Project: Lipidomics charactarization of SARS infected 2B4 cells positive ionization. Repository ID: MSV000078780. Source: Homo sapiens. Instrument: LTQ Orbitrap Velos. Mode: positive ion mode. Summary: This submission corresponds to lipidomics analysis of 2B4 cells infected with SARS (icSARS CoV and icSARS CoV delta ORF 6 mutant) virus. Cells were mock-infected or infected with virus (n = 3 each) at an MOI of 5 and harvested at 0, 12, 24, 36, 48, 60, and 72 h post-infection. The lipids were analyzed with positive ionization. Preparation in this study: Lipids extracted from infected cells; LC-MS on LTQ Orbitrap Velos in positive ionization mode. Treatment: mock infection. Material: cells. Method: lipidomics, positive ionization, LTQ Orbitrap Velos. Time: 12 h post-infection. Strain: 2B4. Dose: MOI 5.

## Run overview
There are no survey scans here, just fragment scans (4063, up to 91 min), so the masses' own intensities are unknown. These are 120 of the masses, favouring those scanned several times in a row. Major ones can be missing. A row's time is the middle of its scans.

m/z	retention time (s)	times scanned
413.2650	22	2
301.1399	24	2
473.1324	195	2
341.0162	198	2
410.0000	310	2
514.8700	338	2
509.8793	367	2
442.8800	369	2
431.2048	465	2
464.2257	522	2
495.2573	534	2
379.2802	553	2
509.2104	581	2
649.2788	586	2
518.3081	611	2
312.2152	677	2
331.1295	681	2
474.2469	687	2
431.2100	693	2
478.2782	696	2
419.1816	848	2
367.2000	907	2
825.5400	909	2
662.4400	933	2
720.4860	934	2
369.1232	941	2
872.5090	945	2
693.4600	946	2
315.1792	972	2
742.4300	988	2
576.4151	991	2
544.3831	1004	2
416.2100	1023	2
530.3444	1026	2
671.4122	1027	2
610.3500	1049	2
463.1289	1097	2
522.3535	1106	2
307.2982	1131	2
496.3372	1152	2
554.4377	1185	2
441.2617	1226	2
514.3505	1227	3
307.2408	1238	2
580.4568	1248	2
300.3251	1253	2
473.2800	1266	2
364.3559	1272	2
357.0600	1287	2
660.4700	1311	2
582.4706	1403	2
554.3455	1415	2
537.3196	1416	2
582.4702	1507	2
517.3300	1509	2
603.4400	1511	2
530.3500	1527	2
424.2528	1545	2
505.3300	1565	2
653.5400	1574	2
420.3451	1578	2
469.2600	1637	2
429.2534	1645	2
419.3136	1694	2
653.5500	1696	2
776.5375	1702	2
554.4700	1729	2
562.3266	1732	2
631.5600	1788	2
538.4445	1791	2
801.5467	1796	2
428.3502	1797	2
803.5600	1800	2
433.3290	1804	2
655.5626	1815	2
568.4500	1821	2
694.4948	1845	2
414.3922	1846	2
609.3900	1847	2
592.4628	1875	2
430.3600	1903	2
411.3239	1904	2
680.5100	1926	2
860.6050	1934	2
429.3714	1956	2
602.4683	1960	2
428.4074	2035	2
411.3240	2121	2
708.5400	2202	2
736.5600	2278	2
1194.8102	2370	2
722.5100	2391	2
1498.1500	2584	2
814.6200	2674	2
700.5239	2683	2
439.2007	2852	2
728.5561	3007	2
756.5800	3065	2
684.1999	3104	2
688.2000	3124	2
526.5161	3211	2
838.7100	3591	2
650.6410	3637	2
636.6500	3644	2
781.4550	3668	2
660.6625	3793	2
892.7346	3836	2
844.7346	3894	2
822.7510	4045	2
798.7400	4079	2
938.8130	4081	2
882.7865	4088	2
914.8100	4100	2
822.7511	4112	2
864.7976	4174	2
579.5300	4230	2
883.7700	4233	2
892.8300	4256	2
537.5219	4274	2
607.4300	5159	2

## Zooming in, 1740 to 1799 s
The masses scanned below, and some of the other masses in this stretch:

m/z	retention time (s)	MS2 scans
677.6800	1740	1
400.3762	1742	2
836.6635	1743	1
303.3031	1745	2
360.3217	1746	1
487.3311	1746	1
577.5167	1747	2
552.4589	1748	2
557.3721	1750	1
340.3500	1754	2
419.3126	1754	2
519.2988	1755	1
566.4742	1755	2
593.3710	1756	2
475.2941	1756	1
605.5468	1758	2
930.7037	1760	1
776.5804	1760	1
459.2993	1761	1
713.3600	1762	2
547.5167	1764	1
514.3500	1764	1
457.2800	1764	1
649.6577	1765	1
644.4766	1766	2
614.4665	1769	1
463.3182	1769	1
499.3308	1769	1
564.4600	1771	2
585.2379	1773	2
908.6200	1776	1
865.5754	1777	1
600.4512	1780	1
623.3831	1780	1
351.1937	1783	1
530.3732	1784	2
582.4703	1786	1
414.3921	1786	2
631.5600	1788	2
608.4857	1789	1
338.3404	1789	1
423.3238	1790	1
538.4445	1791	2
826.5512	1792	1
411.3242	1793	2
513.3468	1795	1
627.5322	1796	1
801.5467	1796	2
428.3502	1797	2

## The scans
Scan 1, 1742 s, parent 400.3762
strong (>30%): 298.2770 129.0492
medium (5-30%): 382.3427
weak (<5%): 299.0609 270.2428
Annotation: Best ion formula, uncertain: C24H50NO3+. This scan alone may not settle the call. Much of the strong signal is not assigned to this ion.

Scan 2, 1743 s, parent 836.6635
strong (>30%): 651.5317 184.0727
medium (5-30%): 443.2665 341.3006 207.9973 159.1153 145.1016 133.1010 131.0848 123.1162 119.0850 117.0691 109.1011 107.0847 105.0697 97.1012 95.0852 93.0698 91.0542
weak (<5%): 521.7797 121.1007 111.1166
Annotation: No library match. No confident formula. Small ions: 133.1010 C10H13+, 131.0848 C10H11+, 123.1162 C9H15+, 119.0850 C9H11+, 117.0691 C9H9+, 109.1011 C8H13+, 107.0847 C8H11+, 105.0697 C8H9+, 97.1012 C7H13+, 95.0852 C7H11+, 93.0698 C7H9+, 91.0542 C7H7+.

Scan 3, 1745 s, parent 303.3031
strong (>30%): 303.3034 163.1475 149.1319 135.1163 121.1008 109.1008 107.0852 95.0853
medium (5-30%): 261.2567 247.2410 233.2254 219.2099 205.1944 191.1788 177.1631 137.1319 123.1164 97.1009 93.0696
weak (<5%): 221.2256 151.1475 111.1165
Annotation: The ion is C22H39+.
Ranked candidates for C22H38 [M+H]+:
- 0.11 CCC=CCC=CCC=CCC=CCCCCCCCCC (in silico)
- 0.89 not listed
Assigned peaks:
- 93.0696 C7H9+
- 95.0853 C7H11+
- 97.1009 C7H13+
- 107.0852 C8H11+
- 109.1008 C8H13+
- 111.1165 C8H15+
- 121.1008 C9H13+
- 123.1164 C9H15+
- 135.1163 C10H15+
- 137.1319 C10H17+
- 149.1319 C11H17+
- 151.1475 C11H19+
- 163.1475 C12H19+
- 177.1631 C13H21+
- 191.1788 C14H23+
- 205.1944 C15H25+
- 219.2099 C16H27+
- 221.2256 C16H29+
- 233.2254 C17H29+
- 247.2410 C18H31+
- 261.2567 C19H33+
- 303.3034 C22H39+ (precursor)

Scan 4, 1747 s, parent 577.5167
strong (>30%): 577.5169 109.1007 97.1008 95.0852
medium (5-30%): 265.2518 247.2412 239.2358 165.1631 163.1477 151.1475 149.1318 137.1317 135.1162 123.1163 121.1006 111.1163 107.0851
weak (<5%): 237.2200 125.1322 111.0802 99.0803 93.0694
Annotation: The ion is C37H69O4+. Likely class: Glycerolipids.
Assigned peaks:
- 93.0694 C7H9+
- 95.0852 C7H11+
- 97.1008 C7H13+
- 99.0803 C6H11O+
- 107.0851 C8H11+
- 109.1007 C8H13+
- 111.1163 C8H15+
- 121.1006 C9H13+
- 123.1163 C9H15+
- 125.1322 C9H17+
- 135.1162 C10H15+
- 137.1317 C10H17+
- 149.1318 C11H17+
- 151.1475 C11H19+
- 163.1477 C12H19+
- 165.1631 C12H21+
- 239.2358 C16H31O+
- 247.2412 C18H31+
- 265.2518 C18H33O+
- 577.5169 C37H69O4+ (precursor)

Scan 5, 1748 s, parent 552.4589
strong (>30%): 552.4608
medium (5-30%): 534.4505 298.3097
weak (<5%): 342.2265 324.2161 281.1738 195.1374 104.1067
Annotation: Best ion formula, uncertain: C33H62NO5+. This scan alone may not settle the call.
Assigned peaks:
- 104.1067 C5H14NO+
- 195.1374 C12H19O2+
- 281.1738 C16H25O4+
- 298.3097 C19H40NO+
- 324.2161 C18H30NO4+
- 342.2265 C18H32NO5+
- 534.4505 C33H60NO4+
- 552.4608 C33H62NO5+ (precursor)

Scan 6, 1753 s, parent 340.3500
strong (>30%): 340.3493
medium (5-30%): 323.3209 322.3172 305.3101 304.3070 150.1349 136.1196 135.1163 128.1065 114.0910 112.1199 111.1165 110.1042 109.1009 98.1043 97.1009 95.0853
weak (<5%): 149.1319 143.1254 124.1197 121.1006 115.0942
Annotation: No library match. No confident formula. Small ions: 135.1163 C10H15+, 128.1065 C7H14NO+, 121.1006 C9H13+, 114.0910 C6H12NO+, 111.1165 C8H15+, 109.1009 C8H13+, 97.1009 C7H13+, 95.0853 C7H11+.

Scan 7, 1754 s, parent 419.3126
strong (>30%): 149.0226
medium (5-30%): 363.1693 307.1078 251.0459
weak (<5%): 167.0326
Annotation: Likely formula C26H42O4 ([M+H]+, ion C26H43O4+).
Assigned peaks:
- 149.0226 C8H5O3+

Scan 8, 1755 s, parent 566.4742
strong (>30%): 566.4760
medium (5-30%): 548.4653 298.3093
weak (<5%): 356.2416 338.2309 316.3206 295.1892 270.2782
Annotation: Level 4: C34H63NO5 | [M+H]+.
Assigned peaks:
- 270.2782 C17H36NO+
- 295.1892 C17H27O4+
- 298.3093 C19H40NO+
- 316.3206 C19H42NO2+
- 338.2309 C19H32NO4+
- 356.2416 C19H34NO5+
- 548.4653 C34H62NO4+
- 566.4760 C34H64NO5+ (precursor)

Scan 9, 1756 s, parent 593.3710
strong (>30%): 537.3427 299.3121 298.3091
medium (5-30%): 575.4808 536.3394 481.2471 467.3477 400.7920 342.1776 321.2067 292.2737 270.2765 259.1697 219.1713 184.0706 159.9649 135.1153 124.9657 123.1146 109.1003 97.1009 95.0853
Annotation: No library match. No confident formula. Small ions: 109.1003 C8H13+, 97.1009 C7H13+, 95.0853 C7H11+.

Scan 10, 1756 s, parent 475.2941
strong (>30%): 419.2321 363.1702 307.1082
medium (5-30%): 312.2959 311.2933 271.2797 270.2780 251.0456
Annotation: Likely formula C28H43O4P ([M+H]+, ion C28H44O4P+). Likely class: Organic phosphoric acids and derivatives.
Ranked candidates for C28H43O4P [M+H]+:
- 0.34 bis(2,4-ditert-butylphenyl) hydrogen phosphate, CC(C)(C)c1ccc(OP(=O)(O)Oc2ccc(C(C)(C)C)cc2C(C)(C)C)c(C(C)(C)C)c1
- 0.66 not listed
Assigned peaks:
- 251.0456 C12H12O4P+
- 307.1082 C16H20O4P+
- 363.1702 C20H28O4P+
- 419.2321 C24H36O4P+

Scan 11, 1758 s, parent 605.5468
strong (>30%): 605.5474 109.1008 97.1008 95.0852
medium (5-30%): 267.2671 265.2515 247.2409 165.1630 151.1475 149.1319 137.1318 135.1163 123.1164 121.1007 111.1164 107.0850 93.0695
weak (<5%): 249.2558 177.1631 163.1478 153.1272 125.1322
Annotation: Likely formula C39H74O5 ([M+H-H2O]+, ion C39H73O4+). Likely class: Glycerolipids.
Assigned peaks:
- 93.0695 C7H9+
- 95.0852 C7H11+
- 97.1008 C7H13+
- 107.0850 C8H11+
- 109.1008 C8H13+
- 111.1164 C8H15+
- 121.1007 C9H13+
- 123.1164 C9H15+
- 125.1322 C9H17+
- 135.1163 C10H15+
- 137.1318 C10H17+
- 149.1319 C11H17+
- 151.1475 C11H19+
- 153.1272 C10H17O+
- 163.1478 C12H19+
- 165.1630 C12H21+
- 247.2409 C18H31+
- 265.2515 C18H33O+
- 267.2671 C18H35O+
- 605.5474 C39H73O4+ (precursor)

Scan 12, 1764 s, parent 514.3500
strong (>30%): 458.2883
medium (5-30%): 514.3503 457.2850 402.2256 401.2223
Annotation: Best ion formula, uncertain: C32H50O3P+. The selected precursor is its M+1 isotope peak.

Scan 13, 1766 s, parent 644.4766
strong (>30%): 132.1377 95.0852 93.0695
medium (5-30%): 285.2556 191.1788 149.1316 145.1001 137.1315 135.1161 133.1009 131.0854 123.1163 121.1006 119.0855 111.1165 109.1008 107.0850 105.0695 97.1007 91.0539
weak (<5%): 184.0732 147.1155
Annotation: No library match. Candidate ion formulas, none certain: C39H67NO4P+, score 0.18. Small ions: 149.1316 C11H17+, 145.1001 C11H13+, 137.1315 C10H17+, 135.1161 C10H15+, 133.1009 C10H13+, 132.1377 C7H18NO+, 131.0854 C10H11+, 123.1163 C9H15+, 121.1006 C9H13+, 119.0855 C9H11+, 111.1165 C8H15+, 109.1008 C8H13+, 107.0850 C8H11+, 105.0695 C8H9+, 97.1007 C7H13+, 95.0852 C7H11+, 93.0695 C7H9+, 91.0539 C7H7+.

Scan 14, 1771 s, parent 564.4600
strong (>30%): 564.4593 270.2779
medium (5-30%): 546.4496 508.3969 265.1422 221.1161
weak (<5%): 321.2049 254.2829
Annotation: Level 4: C34H61NO5 | [M+H]+.
Assigned peaks:
- 221.1161 C13H17O3+
- 265.1422 C15H21O4+
- 270.2779 C17H36NO+
- 508.3969 C30H54NO5+
- 546.4496 C34H60NO4+
- 564.4593 C34H62NO5+ (precursor)

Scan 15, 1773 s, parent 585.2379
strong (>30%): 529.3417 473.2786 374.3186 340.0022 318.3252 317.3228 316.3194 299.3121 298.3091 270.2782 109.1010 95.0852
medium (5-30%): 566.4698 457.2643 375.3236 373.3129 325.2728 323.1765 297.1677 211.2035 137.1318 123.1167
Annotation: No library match. No confident formula. Small ions: 137.1318 C10H17+, 123.1167 C9H15+, 109.1010 C8H13+, 95.0852 C7H11+.

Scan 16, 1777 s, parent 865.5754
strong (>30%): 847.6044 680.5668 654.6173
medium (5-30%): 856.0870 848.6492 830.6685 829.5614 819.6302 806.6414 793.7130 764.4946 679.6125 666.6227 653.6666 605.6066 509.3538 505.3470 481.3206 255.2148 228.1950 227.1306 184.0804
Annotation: The ion is C45H86O13P+. Another ion of the same compound would help confirm this.

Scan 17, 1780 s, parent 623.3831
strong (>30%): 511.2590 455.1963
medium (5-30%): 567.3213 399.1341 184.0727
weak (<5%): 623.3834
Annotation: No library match. Candidate ion formulas, none certain: C38H56O5P+, score 0.45. Mass differences fit C4H8 to 567.3213.

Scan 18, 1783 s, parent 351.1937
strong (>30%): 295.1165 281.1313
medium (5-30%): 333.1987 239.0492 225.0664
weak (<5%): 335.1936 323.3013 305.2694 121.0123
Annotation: The ion is C23H27O3+. This scan alone may not settle the call. Much of the strong signal is not assigned to this ion.

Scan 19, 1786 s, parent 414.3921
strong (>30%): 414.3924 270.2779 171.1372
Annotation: The ion is C25H52NO3+. Likely class: Fatty Acyls.
Assigned peaks:
- 171.1372 C10H19O2+
- 270.2779 C17H36NO+
- 414.3924 C25H52NO3+ (precursor)

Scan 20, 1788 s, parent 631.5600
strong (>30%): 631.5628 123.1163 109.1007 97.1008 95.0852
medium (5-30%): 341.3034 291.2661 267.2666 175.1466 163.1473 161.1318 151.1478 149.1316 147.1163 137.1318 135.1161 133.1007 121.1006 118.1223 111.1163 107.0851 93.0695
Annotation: Likely formula C41H76O5 ([M+H-H2O]+, ion C41H75O4+). Likely class: Glycerolipids.
Assigned peaks:
- 93.0695 C7H9+
- 95.0852 C7H11+
- 97.1008 C7H13+
- 107.0851 C8H11+
- 109.1007 C8H13+
- 111.1163 C8H15+
- 121.1006 C9H13+
- 123.1163 C9H15+
- 133.1007 C10H13+
- 135.1161 C10H15+
- 137.1318 C10H17+
- 147.1163 C11H15+
- 149.1316 C11H17+
- 151.1478 C11H19+
- 161.1318 C12H17+
- 163.1473 C12H19+
- 175.1466 C13H19+
- 267.2666 C18H35O+
- 291.2661 C20H35O+
- 341.3034 C21H41O3+
- 631.5628 C41H75O4+ (precursor)

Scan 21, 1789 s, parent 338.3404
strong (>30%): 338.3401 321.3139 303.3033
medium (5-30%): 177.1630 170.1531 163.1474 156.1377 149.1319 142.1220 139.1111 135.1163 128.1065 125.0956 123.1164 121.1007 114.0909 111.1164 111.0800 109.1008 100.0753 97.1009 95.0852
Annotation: Likely formula C22H43NO ([M+H]+, ion C22H44NO+). Likely class: Fatty Acyls.
Assigned peaks:
- 95.0852 C7H11+
- 97.1009 C7H13+
- 100.0753 C5H10NO+
- 109.1008 C8H13+
- 111.0800 C7H11O+
- 111.1164 C8H15+
- 114.0909 C6H12NO+
- 121.1007 C9H13+
- 123.1164 C9H15+
- 125.0956 C8H13O+
- 128.1065 C7H14NO+
- 135.1163 C10H15+
- 139.1111 C9H15O+
- 142.1220 C8H16NO+
- 149.1319 C11H17+
- 156.1377 C9H18NO+
- 163.1474 C12H19+
- 170.1531 C10H20NO+
- 177.1630 C13H21+
- 303.3033 C22H39+
- 321.3139 C22H41O+
- 338.3401 C22H44NO+ (precursor)

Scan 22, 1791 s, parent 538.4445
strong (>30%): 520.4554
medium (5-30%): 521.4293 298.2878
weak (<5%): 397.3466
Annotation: Best ion formula, uncertain: C32H60NO5+. This scan alone may not settle the call. Much of the strong signal is not assigned to this ion.

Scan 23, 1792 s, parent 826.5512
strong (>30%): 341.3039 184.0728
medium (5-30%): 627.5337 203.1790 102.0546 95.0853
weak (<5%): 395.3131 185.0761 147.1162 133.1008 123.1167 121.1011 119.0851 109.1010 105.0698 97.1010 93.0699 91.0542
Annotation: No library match. No confident formula. Small ions: 102.0546 C4H8NO2+, 95.0853 C7H11+.

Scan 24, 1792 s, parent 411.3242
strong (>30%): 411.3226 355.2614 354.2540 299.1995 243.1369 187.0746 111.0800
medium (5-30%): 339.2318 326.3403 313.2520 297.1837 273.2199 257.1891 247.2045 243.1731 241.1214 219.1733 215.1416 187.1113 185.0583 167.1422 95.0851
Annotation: Likely formula C28H42O2 ([M+H]+, ion C28H43O2+).
Ranked candidates for C28H42O2 [M+H]+:
- 0.23 2,6-ditert-butyl-4-(3,5-ditert-butyl-4-hydroxyphenyl)phenol, CC(C)(C)c1cc(-c2cc(C(C)(C)C)c(O)c(C(C)(C)C)c2)cc(C(C)(C)C)c1O
- 0.07 CC(C)(C)C1=CC(C(C)(C)C)C=C(C2=CC(C(C)(C)C)C=C(C(C)(C)C)C2=O)C1=O
- 0.70 not listed
Assigned peaks:
- 95.0851 C7H11+
- 111.0800 C7H11O+
- 167.1422 C11H19O+
- 185.0583 C12H9O2+
- 187.0746 C12H11O2+
- 187.1113 C13H15O+
- 215.1416 C15H19O+
- 219.1733 C15H23O+
- 241.1214 C16H17O2+
- 243.1369 C16H19O2+
- 243.1731 C17H23O+
- 247.2045 C17H27O+
- 257.1891 C18H25O+
- 273.2199 C19H29O+
- 297.1837 C20H25O2+
- 299.1995 C20H27O2+
- 313.2520 C22H33O+
- 339.2318 C23H31O2+
- 354.2540 C24H34O2+•
- 355.2614 C24H35O2+
- 411.3226 C28H43O2+ (precursor)

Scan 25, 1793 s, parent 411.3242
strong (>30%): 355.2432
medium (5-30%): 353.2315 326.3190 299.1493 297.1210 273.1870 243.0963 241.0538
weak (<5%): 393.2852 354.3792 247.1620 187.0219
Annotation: The ion is C28H43O2+. This scan alone may not settle the call. Much of the strong signal is not assigned to this ion.

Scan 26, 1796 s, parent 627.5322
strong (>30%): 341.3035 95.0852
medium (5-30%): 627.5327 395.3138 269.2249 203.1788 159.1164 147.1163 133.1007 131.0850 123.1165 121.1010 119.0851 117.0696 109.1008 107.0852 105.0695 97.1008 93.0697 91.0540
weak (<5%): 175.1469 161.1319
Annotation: Likely formula C41H72O5 ([M+H-H2O]+, ion C41H71O4+).
Assigned peaks:
- 91.0540 C7H7+
- 93.0697 C7H9+
- 95.0852 C7H11+
- 97.1008 C7H13+
- 105.0695 C8H9+
- 107.0852 C8H11+
- 109.1008 C8H13+
- 117.0696 C9H9+
- 119.0851 C9H11+
- 121.1010 C9H13+
- 123.1165 C9H15+
- 131.0850 C10H11+
- 133.1007 C10H13+
- 147.1163 C11H15+
- 159.1164 C12H15+
- 161.1319 C12H17+
- 175.1469 C13H19+
- 203.1788 C15H23+
- 269.2249 C20H29+
- 341.3035 C21H41O3+
- 395.3138 C24H43O4+
- 627.5327 C41H71O4+ (precursor)

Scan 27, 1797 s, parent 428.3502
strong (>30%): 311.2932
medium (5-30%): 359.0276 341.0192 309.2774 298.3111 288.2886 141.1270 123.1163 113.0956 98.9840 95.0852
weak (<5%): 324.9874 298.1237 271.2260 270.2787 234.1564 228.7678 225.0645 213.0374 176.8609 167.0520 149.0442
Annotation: Best ion formula, uncertain: C28H46NO2+. This scan alone may not settle the call.
Assigned peaks:
- 95.0852 C7H11+
- 113.0956 C7H13O+
- 123.1163 C9H15+
- 141.1270 C9H17O+
- 270.2787 C17H36NO+
- 288.2886 C17H38NO2+
- 309.2774 C20H37O2+
- 311.2932 C20H39O2+

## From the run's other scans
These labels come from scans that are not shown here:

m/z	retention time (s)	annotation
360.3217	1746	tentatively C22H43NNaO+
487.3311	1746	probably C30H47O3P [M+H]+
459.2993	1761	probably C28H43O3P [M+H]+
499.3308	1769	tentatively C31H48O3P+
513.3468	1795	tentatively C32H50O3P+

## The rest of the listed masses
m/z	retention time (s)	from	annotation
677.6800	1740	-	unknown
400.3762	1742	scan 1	tentatively C24H50NO3+ (the spectrum may be mixed)
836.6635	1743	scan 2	unknown
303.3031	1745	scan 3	C22H39+
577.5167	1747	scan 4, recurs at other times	C37H69O4+ (perhaps background, or a peak's tail)
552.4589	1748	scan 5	tentatively C33H62NO5+
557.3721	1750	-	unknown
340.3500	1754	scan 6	unknown
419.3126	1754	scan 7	probably C26H42O4 [M+H]+
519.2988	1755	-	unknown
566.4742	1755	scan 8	probably C34H63NO5 [M+H]+
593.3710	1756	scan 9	unknown
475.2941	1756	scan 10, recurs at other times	probably C28H43O4P [M+H]+ (perhaps background, or a peak's tail)
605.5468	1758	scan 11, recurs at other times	probably C39H74O5 [M+H-H2O]+ (perhaps background, or a peak's tail)
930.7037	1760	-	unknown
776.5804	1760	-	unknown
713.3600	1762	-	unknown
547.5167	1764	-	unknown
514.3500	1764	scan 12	perhaps an isotope peak of C32H50O3P+
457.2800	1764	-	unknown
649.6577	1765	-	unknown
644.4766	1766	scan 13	unknown
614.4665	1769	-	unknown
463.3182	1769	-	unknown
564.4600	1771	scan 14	probably C34H61NO5 [M+H]+
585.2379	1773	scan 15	unknown
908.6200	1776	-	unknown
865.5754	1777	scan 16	probably C45H86O13P+
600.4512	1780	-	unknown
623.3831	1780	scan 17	unknown
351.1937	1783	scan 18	probably C23H27O3+ (the spectrum may be mixed)
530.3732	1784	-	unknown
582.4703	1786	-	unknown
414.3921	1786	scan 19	C25H52NO3+
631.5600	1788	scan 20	probably C41H76O5 [M+H-H2O]+
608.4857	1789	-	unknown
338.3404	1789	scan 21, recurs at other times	probably C22H43NO [M+H]+ (perhaps background, or a peak's tail)
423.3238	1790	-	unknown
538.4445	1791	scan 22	tentatively C32H60NO5+ (the spectrum may be mixed)
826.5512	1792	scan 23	unknown
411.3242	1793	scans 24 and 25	probably C28H42O2 [M+H]+
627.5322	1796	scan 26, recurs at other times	probably C41H72O5 [M+H-H2O]+ (perhaps background, or a peak's tail)
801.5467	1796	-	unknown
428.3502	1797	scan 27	tentatively C28H46NO2+